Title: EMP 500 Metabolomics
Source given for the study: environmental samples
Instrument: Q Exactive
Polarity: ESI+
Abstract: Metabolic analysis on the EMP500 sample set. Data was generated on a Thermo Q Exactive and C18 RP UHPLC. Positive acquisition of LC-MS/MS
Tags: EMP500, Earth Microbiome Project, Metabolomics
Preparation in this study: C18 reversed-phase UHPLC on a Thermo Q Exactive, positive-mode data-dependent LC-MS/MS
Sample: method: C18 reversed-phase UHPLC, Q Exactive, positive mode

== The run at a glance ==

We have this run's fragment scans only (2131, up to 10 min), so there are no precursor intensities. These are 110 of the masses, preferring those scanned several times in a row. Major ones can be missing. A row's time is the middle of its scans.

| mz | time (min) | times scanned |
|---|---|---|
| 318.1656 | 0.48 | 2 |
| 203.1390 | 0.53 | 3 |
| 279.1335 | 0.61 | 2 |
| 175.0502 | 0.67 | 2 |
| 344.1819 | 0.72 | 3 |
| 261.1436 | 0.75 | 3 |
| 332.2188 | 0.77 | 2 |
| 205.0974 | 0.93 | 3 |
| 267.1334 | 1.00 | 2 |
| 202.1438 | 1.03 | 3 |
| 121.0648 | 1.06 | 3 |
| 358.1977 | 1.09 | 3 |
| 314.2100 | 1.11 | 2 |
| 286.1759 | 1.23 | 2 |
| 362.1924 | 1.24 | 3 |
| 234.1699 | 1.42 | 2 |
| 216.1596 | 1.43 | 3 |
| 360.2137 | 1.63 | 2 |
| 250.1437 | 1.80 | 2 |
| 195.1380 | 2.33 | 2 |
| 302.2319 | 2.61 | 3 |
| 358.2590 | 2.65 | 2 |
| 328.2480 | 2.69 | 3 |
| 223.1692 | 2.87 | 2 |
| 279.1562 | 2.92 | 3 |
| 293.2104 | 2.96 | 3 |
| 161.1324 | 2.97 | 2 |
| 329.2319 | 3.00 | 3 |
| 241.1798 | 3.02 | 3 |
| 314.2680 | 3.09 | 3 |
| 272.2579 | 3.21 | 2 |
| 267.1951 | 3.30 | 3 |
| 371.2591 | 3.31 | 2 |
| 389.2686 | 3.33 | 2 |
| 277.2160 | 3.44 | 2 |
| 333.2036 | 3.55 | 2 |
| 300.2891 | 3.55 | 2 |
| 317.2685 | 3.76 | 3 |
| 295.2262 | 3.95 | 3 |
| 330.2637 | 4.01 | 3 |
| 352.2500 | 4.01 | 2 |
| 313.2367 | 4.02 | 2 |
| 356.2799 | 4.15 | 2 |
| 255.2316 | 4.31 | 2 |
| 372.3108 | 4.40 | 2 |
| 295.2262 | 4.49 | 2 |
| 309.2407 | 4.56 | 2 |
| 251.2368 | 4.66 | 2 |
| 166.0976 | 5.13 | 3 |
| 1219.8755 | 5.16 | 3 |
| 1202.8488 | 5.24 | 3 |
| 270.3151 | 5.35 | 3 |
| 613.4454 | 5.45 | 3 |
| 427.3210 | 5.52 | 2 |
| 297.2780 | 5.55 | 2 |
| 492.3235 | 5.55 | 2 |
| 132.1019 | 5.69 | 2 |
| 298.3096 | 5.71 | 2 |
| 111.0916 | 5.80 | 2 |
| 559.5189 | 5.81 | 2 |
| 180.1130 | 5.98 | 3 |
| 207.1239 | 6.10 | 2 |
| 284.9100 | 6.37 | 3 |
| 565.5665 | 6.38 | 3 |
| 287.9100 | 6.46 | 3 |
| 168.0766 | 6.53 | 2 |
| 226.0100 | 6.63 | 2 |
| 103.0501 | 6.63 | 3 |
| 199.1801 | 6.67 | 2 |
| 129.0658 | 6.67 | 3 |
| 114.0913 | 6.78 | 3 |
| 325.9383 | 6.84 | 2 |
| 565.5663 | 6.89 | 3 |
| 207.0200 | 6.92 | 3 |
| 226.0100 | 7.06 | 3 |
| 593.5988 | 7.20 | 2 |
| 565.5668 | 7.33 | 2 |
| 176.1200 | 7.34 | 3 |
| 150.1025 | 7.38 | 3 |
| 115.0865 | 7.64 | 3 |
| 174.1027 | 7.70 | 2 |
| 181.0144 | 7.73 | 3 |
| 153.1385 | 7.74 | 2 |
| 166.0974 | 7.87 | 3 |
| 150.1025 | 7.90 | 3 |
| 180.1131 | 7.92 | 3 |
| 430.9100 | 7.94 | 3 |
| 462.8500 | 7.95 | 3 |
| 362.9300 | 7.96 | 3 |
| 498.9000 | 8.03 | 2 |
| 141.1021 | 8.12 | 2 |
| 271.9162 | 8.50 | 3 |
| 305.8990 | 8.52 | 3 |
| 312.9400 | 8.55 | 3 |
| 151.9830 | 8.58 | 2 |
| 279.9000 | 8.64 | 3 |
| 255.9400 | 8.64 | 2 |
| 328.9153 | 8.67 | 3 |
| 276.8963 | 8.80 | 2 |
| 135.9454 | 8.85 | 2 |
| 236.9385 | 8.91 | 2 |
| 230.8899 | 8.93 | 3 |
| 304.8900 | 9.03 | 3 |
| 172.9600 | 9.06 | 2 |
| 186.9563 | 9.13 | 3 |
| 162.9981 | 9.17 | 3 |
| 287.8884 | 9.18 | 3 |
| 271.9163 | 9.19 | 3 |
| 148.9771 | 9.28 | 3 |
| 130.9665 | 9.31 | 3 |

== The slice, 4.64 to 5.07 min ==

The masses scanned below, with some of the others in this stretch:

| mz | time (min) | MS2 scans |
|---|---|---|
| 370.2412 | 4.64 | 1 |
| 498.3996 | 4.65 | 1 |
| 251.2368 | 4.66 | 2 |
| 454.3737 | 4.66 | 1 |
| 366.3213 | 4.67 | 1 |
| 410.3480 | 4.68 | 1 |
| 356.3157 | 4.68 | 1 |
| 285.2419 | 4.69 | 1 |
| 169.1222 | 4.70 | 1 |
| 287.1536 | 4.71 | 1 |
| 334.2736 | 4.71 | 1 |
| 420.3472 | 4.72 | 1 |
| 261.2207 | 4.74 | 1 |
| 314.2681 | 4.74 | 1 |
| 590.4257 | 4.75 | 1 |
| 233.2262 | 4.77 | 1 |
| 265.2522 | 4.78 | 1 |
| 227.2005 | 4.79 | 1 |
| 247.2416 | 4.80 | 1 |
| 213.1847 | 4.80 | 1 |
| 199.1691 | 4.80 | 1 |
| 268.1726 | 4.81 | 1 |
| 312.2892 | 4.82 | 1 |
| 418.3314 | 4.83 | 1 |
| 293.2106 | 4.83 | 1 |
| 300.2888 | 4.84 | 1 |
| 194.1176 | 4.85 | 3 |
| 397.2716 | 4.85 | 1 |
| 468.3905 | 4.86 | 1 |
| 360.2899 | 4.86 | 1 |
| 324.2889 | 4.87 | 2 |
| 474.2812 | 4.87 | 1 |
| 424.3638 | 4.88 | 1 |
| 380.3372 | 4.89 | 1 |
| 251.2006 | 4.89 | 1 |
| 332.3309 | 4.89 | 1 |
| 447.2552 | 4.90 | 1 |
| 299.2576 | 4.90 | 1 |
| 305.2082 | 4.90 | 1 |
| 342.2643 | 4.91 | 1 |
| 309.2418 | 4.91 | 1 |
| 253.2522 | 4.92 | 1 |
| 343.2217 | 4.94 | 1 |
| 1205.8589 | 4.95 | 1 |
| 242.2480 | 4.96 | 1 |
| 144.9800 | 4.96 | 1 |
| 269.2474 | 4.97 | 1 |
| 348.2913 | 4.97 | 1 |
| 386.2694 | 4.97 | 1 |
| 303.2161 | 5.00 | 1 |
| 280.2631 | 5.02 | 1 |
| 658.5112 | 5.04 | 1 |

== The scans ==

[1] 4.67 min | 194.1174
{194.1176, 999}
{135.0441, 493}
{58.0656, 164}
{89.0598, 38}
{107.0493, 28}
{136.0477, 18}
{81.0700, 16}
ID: Ion C11H16NO2+, likely [M]+ of C11H16NO2; structure open.
Possible structures for C11H16NO2 [M]+ (probability):
- (4-carboxyphenyl)methyl-trimethylazanium, C[N+](C)(C)Cc1ccc(C(=O)O)cc1 0.57
- (3-carboxyphenyl)methyl-trimethylazanium, C[N+](C)(C)Cc1cccc(C(=O)O)c1 0.06
- other 0.37
Peak formulas, by exact mass:
- m/z 194.1176 C11H16NO2+ (precursor)
- m/z 135.0441 C8H7O2+ (C3H9N lost)
- m/z 107.0493 C7H7O+ (C4H9NO lost)
- m/z 58.0656 C3H8N+

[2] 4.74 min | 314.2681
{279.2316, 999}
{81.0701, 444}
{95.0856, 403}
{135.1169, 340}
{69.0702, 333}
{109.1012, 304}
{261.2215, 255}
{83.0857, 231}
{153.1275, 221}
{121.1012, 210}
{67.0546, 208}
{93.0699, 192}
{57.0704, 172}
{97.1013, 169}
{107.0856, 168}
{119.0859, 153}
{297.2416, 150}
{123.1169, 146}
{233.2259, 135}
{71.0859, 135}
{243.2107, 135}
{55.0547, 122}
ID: Composition C18H36NO3+; not identified further.
Peak formulas, by exact mass:
- m/z 297.2416 C18H33O3+ (NH3 lost)
- m/z 279.2316 C18H31O2+ (H2O + NH3 lost)
- m/z 261.2215 C18H29O+ (2 H2O + NH3 lost)
- m/z 243.2107 C18H27+
- m/z 233.2259 C17H29+
- m/z 153.1275 C10H17O+
- m/z 135.1169 C10H15+
- m/z 123.1169 C9H15+
- m/z 121.1012 C9H13+
- m/z 119.0859 C9H11+
- m/z 109.1012 C8H13+
- m/z 107.0856 C8H11+
- m/z 97.1013 C7H13+
- m/z 95.0856 C7H11+
- m/z 93.0699 C7H9+
- m/z 83.0857 C6H11+
- m/z 81.0701 C6H9+
- m/z 71.0859 C5H11+
- m/z 69.0702 C5H9+
- m/z 67.0546 C5H7+
- m/z 57.0704 C4H9+
- m/z 55.0547 C4H7+

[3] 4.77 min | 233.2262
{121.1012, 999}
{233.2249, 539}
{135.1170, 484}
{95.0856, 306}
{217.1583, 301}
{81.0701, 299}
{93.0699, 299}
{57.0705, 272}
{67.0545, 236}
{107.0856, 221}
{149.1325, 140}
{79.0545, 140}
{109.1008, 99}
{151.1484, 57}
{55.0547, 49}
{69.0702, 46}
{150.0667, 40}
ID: Composition C17H29+; not identified further.
Peak formulas, by exact mass:
- m/z 233.2249 C17H29+ (precursor)
- m/z 151.1484 C11H19+ (C6H10 lost)
- m/z 149.1325 C11H17+ (C6H12 lost)
- m/z 135.1170 C10H15+ (C7H14 lost)
- m/z 121.1012 C9H13+
- m/z 109.1008 C8H13+
- m/z 107.0856 C8H11+
- m/z 95.0856 C7H11+
- m/z 93.0699 C7H9+
- m/z 81.0701 C6H9+
- m/z 79.0545 C6H7+
- m/z 69.0702 C5H9+
- m/z 67.0545 C5H7+
- m/z 57.0705 C4H9+
- m/z 55.0547 C4H7+

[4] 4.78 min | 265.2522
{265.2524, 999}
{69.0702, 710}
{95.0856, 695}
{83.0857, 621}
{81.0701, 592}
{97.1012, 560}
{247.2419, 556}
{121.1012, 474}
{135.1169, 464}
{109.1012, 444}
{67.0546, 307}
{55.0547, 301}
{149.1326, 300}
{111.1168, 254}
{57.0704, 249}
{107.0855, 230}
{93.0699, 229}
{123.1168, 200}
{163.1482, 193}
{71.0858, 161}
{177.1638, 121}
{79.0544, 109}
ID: Composition C18H33O+; not identified further. Likely class: Fatty Acyls.
Peak formulas, by exact mass:
- m/z 265.2524 C18H33O+ (precursor)
- m/z 247.2419 C18H31+ (H2O lost)
- m/z 177.1638 C13H21+ (C5H12O lost)
- m/z 163.1482 C12H19+
- m/z 149.1326 C11H17+
- m/z 135.1169 C10H15+
- m/z 123.1168 C9H15+
- m/z 121.1012 C9H13+
- m/z 111.1168 C8H15+
- m/z 109.1012 C8H13+
- m/z 107.0855 C8H11+
- m/z 97.1012 C7H13+
- m/z 95.0856 C7H11+
- m/z 93.0699 C7H9+
- m/z 83.0857 C6H11+
- m/z 81.0701 C6H9+
- m/z 79.0544 C6H7+
- m/z 71.0858 C5H11+
- m/z 69.0702 C5H9+
- m/z 67.0546 C5H7+
- m/z 57.0704 C4H9+
- m/z 55.0547 C4H7+

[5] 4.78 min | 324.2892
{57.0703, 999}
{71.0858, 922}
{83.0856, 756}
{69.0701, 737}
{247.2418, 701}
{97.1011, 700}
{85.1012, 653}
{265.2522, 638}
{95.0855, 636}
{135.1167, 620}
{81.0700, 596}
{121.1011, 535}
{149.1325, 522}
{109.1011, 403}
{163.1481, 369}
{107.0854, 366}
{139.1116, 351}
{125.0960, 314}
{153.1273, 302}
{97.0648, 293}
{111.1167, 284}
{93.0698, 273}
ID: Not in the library, but it fragments like FA 18:1 amide offset by +42.0106 = +C2H2O. Formula C20H37NO2, [M+H]+. Probably an acetyl group added; the site is not known. The link is tentative.
Peak formulas, by exact mass:
- m/z 265.2522 C18H33O+ (C2H5NO lost)
- m/z 247.2418 C18H31+ (C2H7NO2 lost)
- m/z 163.1481 C12H19+
- m/z 153.1273 C10H17O+
- m/z 149.1325 C11H17+
- m/z 139.1116 C9H15O+
- m/z 135.1167 C10H15+
- m/z 125.0960 C8H13O+
- m/z 121.1011 C9H13+
- m/z 111.1167 C8H15+
- m/z 109.1011 C8H13+
- m/z 107.0854 C8H11+
- m/z 97.1011 C7H13+
- m/z 97.0648 C6H9O+
- m/z 95.0855 C7H11+
- m/z 93.0698 C7H9+
- m/z 85.1012 C6H13+
- m/z 83.0856 C6H11+
- m/z 81.0700 C6H9+
- m/z 71.0858 C5H11+
- m/z 69.0701 C5H9+
- m/z 57.0703 C4H9+

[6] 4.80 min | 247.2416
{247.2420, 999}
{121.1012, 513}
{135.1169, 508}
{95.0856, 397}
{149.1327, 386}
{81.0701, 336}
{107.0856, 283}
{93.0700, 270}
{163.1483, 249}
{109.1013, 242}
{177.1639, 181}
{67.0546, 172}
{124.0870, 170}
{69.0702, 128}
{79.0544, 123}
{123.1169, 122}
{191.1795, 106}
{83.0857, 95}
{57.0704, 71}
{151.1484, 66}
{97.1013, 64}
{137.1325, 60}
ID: Composition C18H31+; not identified further.
Peak formulas, by exact mass:
- m/z 247.2420 C18H31+ (precursor)
- m/z 191.1795 C14H23+ (C4H8 lost)
- m/z 177.1639 C13H21+ (C5H10 lost)
- m/z 163.1483 C12H19+ (C6H12 lost)
- m/z 151.1484 C11H19+ (C7H12 lost)
- m/z 149.1327 C11H17+ (C7H14 lost)
- m/z 137.1325 C10H17+
- m/z 135.1169 C10H15+
- m/z 123.1169 C9H15+
- m/z 121.1012 C9H13+
- m/z 109.1013 C8H13+
- m/z 107.0856 C8H11+
- m/z 97.1013 C7H13+
- m/z 95.0856 C7H11+
- m/z 93.0700 C7H9+
- m/z 83.0857 C6H11+
- m/z 81.0701 C6H9+
- m/z 79.0544 C6H7+
- m/z 69.0702 C5H9+
- m/z 67.0546 C5H7+
- m/z 57.0704 C4H9+

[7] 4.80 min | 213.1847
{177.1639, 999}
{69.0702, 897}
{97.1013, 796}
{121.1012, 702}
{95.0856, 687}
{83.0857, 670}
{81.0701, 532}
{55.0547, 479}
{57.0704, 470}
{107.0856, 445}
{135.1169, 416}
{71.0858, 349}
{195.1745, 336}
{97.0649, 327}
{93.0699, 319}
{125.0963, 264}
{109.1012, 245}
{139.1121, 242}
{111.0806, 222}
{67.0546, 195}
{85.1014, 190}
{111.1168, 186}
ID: Composition C13H25O2+; not identified further.
Possible structures (probability):
- 13-Hydroxytridecanoic acid, O=C(O)CCCCCCCCCCCCO as [M+H-H2O]+ 0.04
- delta-Tridecalactone, CCCCCCCCC1CCCC(=O)O1 as [M+H]+ 0.04
- 8-hydroxytridecanoic acid, CCCCCC(O)CCCCCCC(=O)O as [M+H-H2O]+ 0.03
- other 0.89
Peak formulas, by exact mass:
- m/z 195.1745 C13H23O+ (H2O lost)
- m/z 177.1639 C13H21+ (2 H2O lost)
- m/z 139.1121 C9H15O+ (C4H10O lost)
- m/z 135.1169 C10H15+
- m/z 125.0963 C8H13O+ (C5H12O lost)
- m/z 111.1168 C8H15+
- m/z 111.0806 C7H11O+
- m/z 109.1012 C8H13+
- m/z 107.0856 C8H11+
- m/z 97.1013 C7H13+
- m/z 97.0649 C6H9O+
- m/z 95.0856 C7H11+
- m/z 93.0699 C7H9+
- m/z 85.1014 C6H13+
- m/z 83.0857 C6H11+
- m/z 81.0701 C6H9+
- m/z 71.0858 C5H11+
- m/z 69.0702 C5H9+
- m/z 67.0546 C5H7+
- m/z 57.0704 C4H9+
- m/z 55.0547 C4H7+

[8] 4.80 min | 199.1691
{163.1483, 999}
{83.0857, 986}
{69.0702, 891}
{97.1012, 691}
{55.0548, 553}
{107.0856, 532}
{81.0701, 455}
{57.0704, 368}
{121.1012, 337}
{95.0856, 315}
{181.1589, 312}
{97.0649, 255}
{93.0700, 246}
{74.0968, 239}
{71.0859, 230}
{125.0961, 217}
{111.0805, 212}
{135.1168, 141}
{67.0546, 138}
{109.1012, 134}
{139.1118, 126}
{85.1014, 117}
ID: Composition C12H23O2+; not identified further.
Peak formulas, by exact mass:
- m/z 181.1589 C12H21O+ (H2O lost)
- m/z 163.1483 C12H19+ (2 H2O lost)
- m/z 139.1118 C9H15O+ (C3H8O lost)
- m/z 135.1168 C10H15+
- m/z 125.0961 C8H13O+ (C4H10O lost)
- m/z 121.1012 C9H13+
- m/z 111.0805 C7H11O+ (C5H12O lost)
- m/z 109.1012 C8H13+ (C4H10O2 lost)
- m/z 107.0856 C8H11+
- m/z 97.1012 C7H13+
- m/z 97.0649 C6H9O+
- m/z 95.0856 C7H11+
- m/z 93.0700 C7H9+
- m/z 85.1014 C6H13+
- m/z 83.0857 C6H11+
- m/z 81.0701 C6H9+
- m/z 71.0859 C5H11+
- m/z 69.0702 C5H9+
- m/z 67.0546 C5H7+
- m/z 57.0704 C4H9+
- m/z 55.0548 C4H7+

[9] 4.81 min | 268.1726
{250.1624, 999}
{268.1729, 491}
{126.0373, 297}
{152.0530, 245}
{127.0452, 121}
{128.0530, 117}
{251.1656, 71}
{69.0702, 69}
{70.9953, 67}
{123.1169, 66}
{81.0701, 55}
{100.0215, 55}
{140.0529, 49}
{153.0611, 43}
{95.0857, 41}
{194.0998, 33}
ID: Ion C15H26NOS+, likely [M+H]+ of C15H25NOS; structure open. Likely class: Azoles.
Peak formulas, by exact mass:
- m/z 268.1729 C15H26NOS+ (precursor)
- m/z 250.1624 C15H24NS+ (H2O lost)
- m/z 152.0530 C8H10NS+
- m/z 140.0529 C7H10NS+
- m/z 128.0530 C6H10NS+
- m/z 126.0373 C6H8NS+
- m/z 123.1169 C9H15+
- m/z 100.0215 C4H6NS+
- m/z 95.0857 C7H11+
- m/z 81.0701 C6H9+
- m/z 70.9953 C3H3S+
- m/z 69.0702 C5H9+

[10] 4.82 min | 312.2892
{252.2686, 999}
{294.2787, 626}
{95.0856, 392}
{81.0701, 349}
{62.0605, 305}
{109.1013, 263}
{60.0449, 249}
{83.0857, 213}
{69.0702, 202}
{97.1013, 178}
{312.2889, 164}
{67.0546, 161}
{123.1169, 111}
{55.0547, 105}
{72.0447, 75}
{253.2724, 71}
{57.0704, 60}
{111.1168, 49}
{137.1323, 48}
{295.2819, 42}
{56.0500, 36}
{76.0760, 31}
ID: Composition C19H38NO2+; not identified further.
Peak formulas, by exact mass:
- m/z 312.2889 C19H38NO2+ (precursor)
- m/z 294.2787 C19H36NO+ (H2O lost)
- m/z 252.2686 C17H34N+ (C2H4O2 lost)
- m/z 137.1323 C10H17+
- m/z 123.1169 C9H15+
- m/z 111.1168 C8H15+
- m/z 109.1013 C8H13+
- m/z 97.1013 C7H13+
- m/z 95.0856 C7H11+
- m/z 83.0857 C6H11+
- m/z 81.0701 C6H9+
- m/z 72.0447 C3H6NO+
- m/z 69.0702 C5H9+
- m/z 67.0546 C5H7+
- m/z 62.0605 C2H8NO+
- m/z 60.0449 C2H6NO+
- m/z 57.0704 C4H9+
- m/z 55.0547 C4H7+

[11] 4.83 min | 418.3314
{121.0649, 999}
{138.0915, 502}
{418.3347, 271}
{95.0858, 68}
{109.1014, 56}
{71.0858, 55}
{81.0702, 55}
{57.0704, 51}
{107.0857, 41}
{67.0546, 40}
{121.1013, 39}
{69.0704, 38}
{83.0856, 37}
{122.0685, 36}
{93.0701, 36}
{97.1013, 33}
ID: Ion C26H44NO3+, likely [M+H]+ of C26H43NO3; structure open. Likely class: Phenols.
Peak formulas, by exact mass:
- m/z 418.3347 C26H44NO3+ (precursor)
- m/z 138.0915 C8H12NO+
- m/z 121.0649 C8H9O+
- m/z 109.1014 C8H13+
- m/z 107.0857 C8H11+
- m/z 95.0858 C7H11+
- m/z 81.0702 C6H9+
- m/z 71.0858 C5H11+
- m/z 67.0546 C5H7+
- m/z 57.0704 C4H9+

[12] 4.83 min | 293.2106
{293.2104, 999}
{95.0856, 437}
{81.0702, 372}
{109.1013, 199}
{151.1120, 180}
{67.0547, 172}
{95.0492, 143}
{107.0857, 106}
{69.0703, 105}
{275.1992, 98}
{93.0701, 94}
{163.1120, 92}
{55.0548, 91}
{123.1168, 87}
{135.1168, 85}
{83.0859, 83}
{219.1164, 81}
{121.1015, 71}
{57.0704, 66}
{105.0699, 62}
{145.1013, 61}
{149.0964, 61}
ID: Composition C18H29O3+; not identified further.
Peak formulas, by exact mass:
- m/z 293.2104 C18H29O3+ (precursor)
- m/z 275.1992 C18H27O2+ (H2O lost)
- m/z 163.1120 C11H15O+
- m/z 151.1120 C10H15O+
- m/z 149.0964 C10H13O+
- m/z 145.1013 C11H13+
- m/z 135.1168 C10H15+
- m/z 123.1168 C9H15+
- m/z 121.1015 C9H13+
- m/z 109.1013 C8H13+
- m/z 107.0857 C8H11+
- m/z 105.0699 C8H9+
- m/z 95.0856 C7H11+
- m/z 95.0492 C6H7O+
- m/z 93.0701 C7H9+
- m/z 83.0859 C6H11+
- m/z 81.0702 C6H9+
- m/z 69.0703 C5H9+
- m/z 67.0547 C5H7+
- m/z 57.0704 C4H9+
- m/z 55.0548 C4H7+

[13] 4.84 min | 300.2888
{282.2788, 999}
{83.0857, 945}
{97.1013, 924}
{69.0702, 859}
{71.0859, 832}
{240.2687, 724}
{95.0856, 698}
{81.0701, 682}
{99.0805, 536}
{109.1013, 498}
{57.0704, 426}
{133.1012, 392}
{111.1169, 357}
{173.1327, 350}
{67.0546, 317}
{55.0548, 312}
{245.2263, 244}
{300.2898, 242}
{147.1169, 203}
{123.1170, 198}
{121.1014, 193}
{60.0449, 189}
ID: Composition C18H38NO2+; not identified further.
Possible structures for C18H37NO2 [M+H]+ (probability):
- 6-hydroxyoctadecanamide, CCCCCCCCCCCCC(O)CCCCC(N)=O 0.05
- 7-hydroxyoctadecanamide, CCCCCCCCCCCC(O)CCCCCC(N)=O 0.04
- 3-hydroxyoctadecanamide, CCCCCCCCCCCCCCCC(O)CC(N)=O (in silico) 0.04
- 4-hydroxyoctadecanamide, CCCCCCCCCCCCCCC(O)CCC(N)=O 0.03
- other 0.84
Peak formulas, by exact mass:
- m/z 300.2898 C18H38NO2+ (precursor)
- m/z 282.2788 C18H36NO+ (H2O lost)
- m/z 240.2687 C16H34N+ (C2H4O2 lost)
- m/z 147.1169 C11H15+
- m/z 133.1012 C10H13+
- m/z 123.1170 C9H15+
- m/z 121.1014 C9H13+
- m/z 111.1169 C8H15+
- m/z 109.1013 C8H13+
- m/z 99.0805 C6H11O+
- m/z 97.1013 C7H13+
- m/z 95.0856 C7H11+
- m/z 83.0857 C6H11+
- m/z 81.0701 C6H9+
- m/z 71.0859 C5H11+
- m/z 69.0702 C5H9+
- m/z 67.0546 C5H7+
- m/z 60.0449 C2H6NO+
- m/z 57.0704 C4H9+
- m/z 55.0548 C4H7+

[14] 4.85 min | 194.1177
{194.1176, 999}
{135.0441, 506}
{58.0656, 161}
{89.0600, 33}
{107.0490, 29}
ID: Ion C11H16NO2+, likely [M]+ of C11H16NO2; structure open.
Possible structures for C11H16NO2 [M]+ (probability):
- (4-carboxyphenyl)methyl-trimethylazanium, C[N+](C)(C)Cc1ccc(C(=O)O)cc1 0.57
- (3-carboxyphenyl)methyl-trimethylazanium, C[N+](C)(C)Cc1cccc(C(=O)O)c1 0.06
- other 0.37
Peak formulas, by exact mass:
- m/z 194.1176 C11H16NO2+ (precursor)
- m/z 135.0441 C8H7O2+ (C3H9N lost)
- m/z 107.0490 C7H7O+ (C4H9NO lost)
- m/z 58.0656 C3H8N+

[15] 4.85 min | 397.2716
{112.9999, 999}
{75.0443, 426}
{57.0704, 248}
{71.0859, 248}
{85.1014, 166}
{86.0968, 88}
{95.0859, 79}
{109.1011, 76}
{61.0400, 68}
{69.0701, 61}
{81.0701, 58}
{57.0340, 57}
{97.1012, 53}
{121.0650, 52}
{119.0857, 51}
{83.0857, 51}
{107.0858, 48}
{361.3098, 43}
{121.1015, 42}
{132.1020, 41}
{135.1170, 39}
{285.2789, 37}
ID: Ion C19H42O6P+, likely [M+H]+ of C19H41O6P; structure open.
Possible structures for C19H41O6P [M+H]+ (probability):
- CCCCCCCCCCCCCCCOCC(O)COP(=O)(O)OC (in silico) 0.13
- other 0.87
Peak formulas, by exact mass:
- m/z 121.1015 C9H13+
- m/z 121.0650 C8H9O+
- m/z 119.0857 C9H11+
- m/z 112.9999 CH6O4P+
- m/z 109.1011 C8H13+
- m/z 107.0858 C8H11+
- m/z 97.1012 C7H13+
- m/z 95.0859 C7H11+
- m/z 85.1014 C6H13+
- m/z 83.0857 C6H11+
- m/z 81.0701 C6H9+
- m/z 75.0443 C3H7O2+
- m/z 71.0859 C5H11+
- m/z 69.0701 C5H9+
- m/z 57.0704 C4H9+
- m/z 57.0340 C3H5O+

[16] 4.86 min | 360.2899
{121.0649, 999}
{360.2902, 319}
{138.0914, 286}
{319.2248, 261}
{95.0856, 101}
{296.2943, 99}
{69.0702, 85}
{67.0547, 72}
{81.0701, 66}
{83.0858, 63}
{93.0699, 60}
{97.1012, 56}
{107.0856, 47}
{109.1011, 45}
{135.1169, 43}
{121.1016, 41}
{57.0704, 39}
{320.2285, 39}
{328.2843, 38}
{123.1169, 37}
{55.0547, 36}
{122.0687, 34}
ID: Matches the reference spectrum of FA 15:1 amide of tyramine: C23H37NO2, ion [M+H]+. Class: N-acyl amide.
Peak formulas, by exact mass:
- m/z 360.2902 C23H38NO2+ (precursor)
- m/z 138.0914 C8H12NO+
- m/z 135.1169 C10H15+
- m/z 123.1169 C9H15+
- m/z 121.1016 C9H13+
- m/z 121.0649 C8H9O+
- m/z 109.1011 C8H13+
- m/z 107.0856 C8H11+
- m/z 97.1012 C7H13+
- m/z 95.0856 C7H11+
- m/z 93.0699 C7H9+
- m/z 83.0858 C6H11+
- m/z 81.0701 C6H9+
- m/z 69.0702 C5H9+
- m/z 67.0547 C5H7+
- m/z 57.0704 C4H9+
- m/z 55.0547 C4H7+

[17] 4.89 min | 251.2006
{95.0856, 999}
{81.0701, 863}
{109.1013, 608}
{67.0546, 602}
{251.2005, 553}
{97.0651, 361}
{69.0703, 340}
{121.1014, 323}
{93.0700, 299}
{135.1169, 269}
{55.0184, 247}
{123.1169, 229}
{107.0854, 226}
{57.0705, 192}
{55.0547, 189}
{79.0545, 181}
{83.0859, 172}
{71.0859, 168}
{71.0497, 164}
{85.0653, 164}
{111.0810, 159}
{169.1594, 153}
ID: Composition C16H27O2+; not identified further.
Peak formulas, by exact mass:
- m/z 251.2005 C16H27O2+ (precursor)
- m/z 169.1594 C11H21O+ (C5H6O lost)
- m/z 135.1169 C10H15+
- m/z 123.1169 C9H15+
- m/z 121.1014 C9H13+
- m/z 111.0810 C7H11O+
- m/z 109.1013 C8H13+
- m/z 107.0854 C8H11+
- m/z 97.0651 C6H9O+
- m/z 95.0856 C7H11+
- m/z 93.0700 C7H9+
- m/z 85.0653 C5H9O+
- m/z 83.0859 C6H11+
- m/z 81.0701 C6H9+
- m/z 79.0545 C6H7+
- m/z 71.0859 C5H11+
- m/z 71.0497 C4H7O+
- m/z 69.0703 C5H9+
- m/z 67.0546 C5H7+
- m/z 57.0705 C4H9+
- m/z 55.0547 C4H7+
- m/z 55.0184 C3H3O+

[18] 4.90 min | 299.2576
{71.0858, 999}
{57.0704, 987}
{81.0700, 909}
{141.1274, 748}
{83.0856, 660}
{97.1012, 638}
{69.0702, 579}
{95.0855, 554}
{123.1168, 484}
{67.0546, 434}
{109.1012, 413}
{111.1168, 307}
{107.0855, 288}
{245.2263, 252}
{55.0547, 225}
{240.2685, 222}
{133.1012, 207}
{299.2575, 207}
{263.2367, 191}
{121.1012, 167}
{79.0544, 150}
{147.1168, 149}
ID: Composition C18H35O3+; not identified further. Likely class: Fatty Acyls.
Peak formulas, by exact mass:
- m/z 299.2575 C18H35O3+ (precursor)
- m/z 263.2367 C18H31O+ (2 H2O lost)
- m/z 245.2263 C18H29+ (3 H2O lost)
- m/z 147.1168 C11H15+
- m/z 141.1274 C9H17O+
- m/z 133.1012 C10H13+
- m/z 123.1168 C9H15+
- m/z 121.1012 C9H13+
- m/z 111.1168 C8H15+
- m/z 109.1012 C8H13+
- m/z 107.0855 C8H11+
- m/z 97.1012 C7H13+
- m/z 95.0855 C7H11+
- m/z 83.0856 C6H11+
- m/z 81.0700 C6H9+
- m/z 79.0544 C6H7+
- m/z 71.0858 C5H11+
- m/z 69.0702 C5H9+
- m/z 67.0546 C5H7+
- m/z 57.0704 C4H9+
- m/z 55.0547 C4H7+

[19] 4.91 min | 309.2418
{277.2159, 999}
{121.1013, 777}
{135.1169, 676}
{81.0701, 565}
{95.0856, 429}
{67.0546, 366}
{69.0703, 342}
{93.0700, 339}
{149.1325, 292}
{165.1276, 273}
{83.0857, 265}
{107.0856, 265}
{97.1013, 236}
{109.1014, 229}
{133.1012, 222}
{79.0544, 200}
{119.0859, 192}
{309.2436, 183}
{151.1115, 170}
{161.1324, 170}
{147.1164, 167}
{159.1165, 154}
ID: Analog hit: FA 18:1;O methyl ester | [M+H-H2O]+ | delta +13.9793 | +O -H2. Ion formula C19H33O3+. Probably CH2 oxidized to a carbonyl; the site is not known. Treat the relationship as a lead only.
Peak formulas, by exact mass:
- m/z 309.2436 C19H33O3+ (precursor)
- m/z 277.2159 C18H29O2+ (CH4O lost)
- m/z 165.1276 C11H17O+
- m/z 161.1324 C12H17+
- m/z 151.1115 C10H15O+
- m/z 149.1325 C11H17+
- m/z 147.1164 C11H15+
- m/z 135.1169 C10H15+
- m/z 133.1012 C10H13+
- m/z 121.1013 C9H13+
- m/z 119.0859 C9H11+
- m/z 109.1014 C8H13+
- m/z 107.0856 C8H11+
- m/z 97.1013 C7H13+
- m/z 95.0856 C7H11+
- m/z 93.0700 C7H9+
- m/z 83.0857 C6H11+
- m/z 81.0701 C6H9+
- m/z 79.0544 C6H7+
- m/z 69.0703 C5H9+
- m/z 67.0546 C5H7+

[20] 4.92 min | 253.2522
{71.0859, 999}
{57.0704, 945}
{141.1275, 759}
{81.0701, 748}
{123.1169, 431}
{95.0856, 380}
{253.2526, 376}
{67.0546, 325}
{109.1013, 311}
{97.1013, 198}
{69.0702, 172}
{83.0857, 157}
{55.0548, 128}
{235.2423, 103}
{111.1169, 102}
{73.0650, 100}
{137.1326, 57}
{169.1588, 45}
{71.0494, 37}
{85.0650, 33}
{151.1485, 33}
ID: Composition C17H33O+; not identified further. Likely class: Fatty Acyls.
Peak formulas, by exact mass:
- m/z 253.2526 C17H33O+ (precursor)
- m/z 235.2423 C17H31+ (H2O lost)
- m/z 169.1588 C11H21O+ (C6H12 lost)
- m/z 141.1275 C9H17O+
- m/z 137.1326 C10H17+
- m/z 123.1169 C9H15+
- m/z 111.1169 C8H15+
- m/z 109.1013 C8H13+
- m/z 97.1013 C7H13+
- m/z 95.0856 C7H11+
- m/z 83.0857 C6H11+
- m/z 81.0701 C6H9+
- m/z 73.0650 C4H9O+
- m/z 71.0859 C5H11+
- m/z 69.0702 C5H9+
- m/z 67.0546 C5H7+
- m/z 57.0704 C4H9+
- m/z 55.0548 C4H7+

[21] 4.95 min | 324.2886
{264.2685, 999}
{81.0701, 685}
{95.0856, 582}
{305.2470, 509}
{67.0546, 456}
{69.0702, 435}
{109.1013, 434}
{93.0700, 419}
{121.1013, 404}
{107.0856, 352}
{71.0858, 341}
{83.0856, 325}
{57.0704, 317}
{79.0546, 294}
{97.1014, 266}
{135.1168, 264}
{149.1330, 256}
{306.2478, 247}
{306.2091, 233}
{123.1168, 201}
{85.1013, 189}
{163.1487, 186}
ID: A weak lead: Cer 20:1;O2, C20H39NO3, [M+H-H2O]+.
Peak formulas, by exact mass:
- m/z 264.2685 C18H34N+ (C2H4O2 lost)
- m/z 163.1487 C12H19+
- m/z 149.1330 C11H17+
- m/z 135.1168 C10H15+
- m/z 123.1168 C9H15+
- m/z 121.1013 C9H13+
- m/z 109.1013 C8H13+
- m/z 107.0856 C8H11+
- m/z 97.1014 C7H13+
- m/z 95.0856 C7H11+
- m/z 93.0700 C7H9+
- m/z 85.1013 C6H13+
- m/z 83.0856 C6H11+
- m/z 81.0701 C6H9+
- m/z 79.0546 C6H7+
- m/z 71.0858 C5H11+
- m/z 69.0702 C5H9+
- m/z 67.0546 C5H7+
- m/z 57.0704 C4H9+

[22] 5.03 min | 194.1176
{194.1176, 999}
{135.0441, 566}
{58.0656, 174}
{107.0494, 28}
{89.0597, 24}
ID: Ion C11H16NO2+, likely [M]+ of C11H16NO2; structure open.
Possible structures for C11H16NO2 [M]+ (probability):
- (4-carboxyphenyl)methyl-trimethylazanium, C[N+](C)(C)Cc1ccc(C(=O)O)cc1 0.57
- (3-carboxyphenyl)methyl-trimethylazanium, C[N+](C)(C)Cc1cccc(C(=O)O)c1 0.06
- other 0.37
Peak formulas, by exact mass:
- m/z 194.1176 C11H16NO2+ (precursor)
- m/z 135.0441 C8H7O2+ (C3H9N lost)
- m/z 107.0494 C7H7O+ (C4H9NO lost)
- m/z 58.0656 C3H8N+

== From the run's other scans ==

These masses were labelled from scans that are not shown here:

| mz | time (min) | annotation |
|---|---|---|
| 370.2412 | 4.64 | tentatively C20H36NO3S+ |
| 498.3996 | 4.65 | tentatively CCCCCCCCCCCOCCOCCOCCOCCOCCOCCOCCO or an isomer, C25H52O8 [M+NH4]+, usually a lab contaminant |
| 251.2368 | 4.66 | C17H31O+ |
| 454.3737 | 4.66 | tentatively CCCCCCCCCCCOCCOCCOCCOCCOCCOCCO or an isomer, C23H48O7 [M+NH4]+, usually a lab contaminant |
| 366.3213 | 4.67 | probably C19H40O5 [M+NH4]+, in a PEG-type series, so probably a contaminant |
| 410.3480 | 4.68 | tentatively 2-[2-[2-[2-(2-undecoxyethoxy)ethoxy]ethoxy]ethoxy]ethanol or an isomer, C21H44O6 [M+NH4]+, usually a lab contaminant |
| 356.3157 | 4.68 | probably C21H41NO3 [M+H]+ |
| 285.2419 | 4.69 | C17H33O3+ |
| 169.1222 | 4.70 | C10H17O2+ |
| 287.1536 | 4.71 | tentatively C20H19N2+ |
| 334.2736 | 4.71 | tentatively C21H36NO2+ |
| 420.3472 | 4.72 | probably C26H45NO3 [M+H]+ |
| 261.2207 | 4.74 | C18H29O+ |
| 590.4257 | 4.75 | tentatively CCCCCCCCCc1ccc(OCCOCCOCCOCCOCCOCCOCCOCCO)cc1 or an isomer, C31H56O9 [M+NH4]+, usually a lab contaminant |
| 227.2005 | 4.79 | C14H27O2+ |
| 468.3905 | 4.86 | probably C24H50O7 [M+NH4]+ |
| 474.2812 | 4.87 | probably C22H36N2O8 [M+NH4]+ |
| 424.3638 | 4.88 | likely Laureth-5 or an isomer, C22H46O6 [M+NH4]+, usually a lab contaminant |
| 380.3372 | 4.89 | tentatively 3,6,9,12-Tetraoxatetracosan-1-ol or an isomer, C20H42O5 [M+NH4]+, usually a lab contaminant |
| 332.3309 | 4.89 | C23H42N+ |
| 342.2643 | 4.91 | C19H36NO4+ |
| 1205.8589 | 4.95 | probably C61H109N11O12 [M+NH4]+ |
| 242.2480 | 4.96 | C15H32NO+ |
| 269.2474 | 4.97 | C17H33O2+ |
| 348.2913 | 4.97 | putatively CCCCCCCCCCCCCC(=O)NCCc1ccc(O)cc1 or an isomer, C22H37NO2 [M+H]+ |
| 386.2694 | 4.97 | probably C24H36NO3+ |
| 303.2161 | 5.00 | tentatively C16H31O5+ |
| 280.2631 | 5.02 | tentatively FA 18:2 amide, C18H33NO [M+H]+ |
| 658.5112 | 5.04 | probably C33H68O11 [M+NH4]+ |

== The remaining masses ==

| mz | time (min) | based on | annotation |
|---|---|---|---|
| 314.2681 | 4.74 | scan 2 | C18H36NO3+ |
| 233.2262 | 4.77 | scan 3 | C17H29+ |
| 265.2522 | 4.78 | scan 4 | C18H33O+ |
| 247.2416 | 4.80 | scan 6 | C18H31+ |
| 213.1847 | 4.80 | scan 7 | C13H25O2+ |
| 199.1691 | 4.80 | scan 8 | C12H23O2+ |
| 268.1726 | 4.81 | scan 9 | probably C15H25NOS [M+H]+ |
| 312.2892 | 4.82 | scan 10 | C19H38NO2+ |
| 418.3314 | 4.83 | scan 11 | probably C26H43NO3 [M+H]+ |
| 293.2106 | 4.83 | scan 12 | C18H29O3+ |
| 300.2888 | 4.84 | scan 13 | C18H38NO2+ |
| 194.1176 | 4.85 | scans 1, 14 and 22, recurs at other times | probably C11H16NO2 [M]+ (perhaps background, or a peak's tail) |
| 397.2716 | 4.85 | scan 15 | probably C19H41O6P [M+H]+ |
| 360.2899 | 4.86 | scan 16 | putatively FA 15:1 amide of tyramine, C23H37NO2 [M+H]+ |
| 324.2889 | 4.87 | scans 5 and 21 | tentatively Cer 20:1;O2, C20H39NO3 [M+H-H2O]+ |
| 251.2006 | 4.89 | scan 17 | C16H27O2+ |
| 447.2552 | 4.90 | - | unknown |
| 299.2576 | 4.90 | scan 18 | C18H35O3+ |
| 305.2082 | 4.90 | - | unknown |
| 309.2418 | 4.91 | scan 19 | C19H33O3+ |
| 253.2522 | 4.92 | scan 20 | C17H33O+ |
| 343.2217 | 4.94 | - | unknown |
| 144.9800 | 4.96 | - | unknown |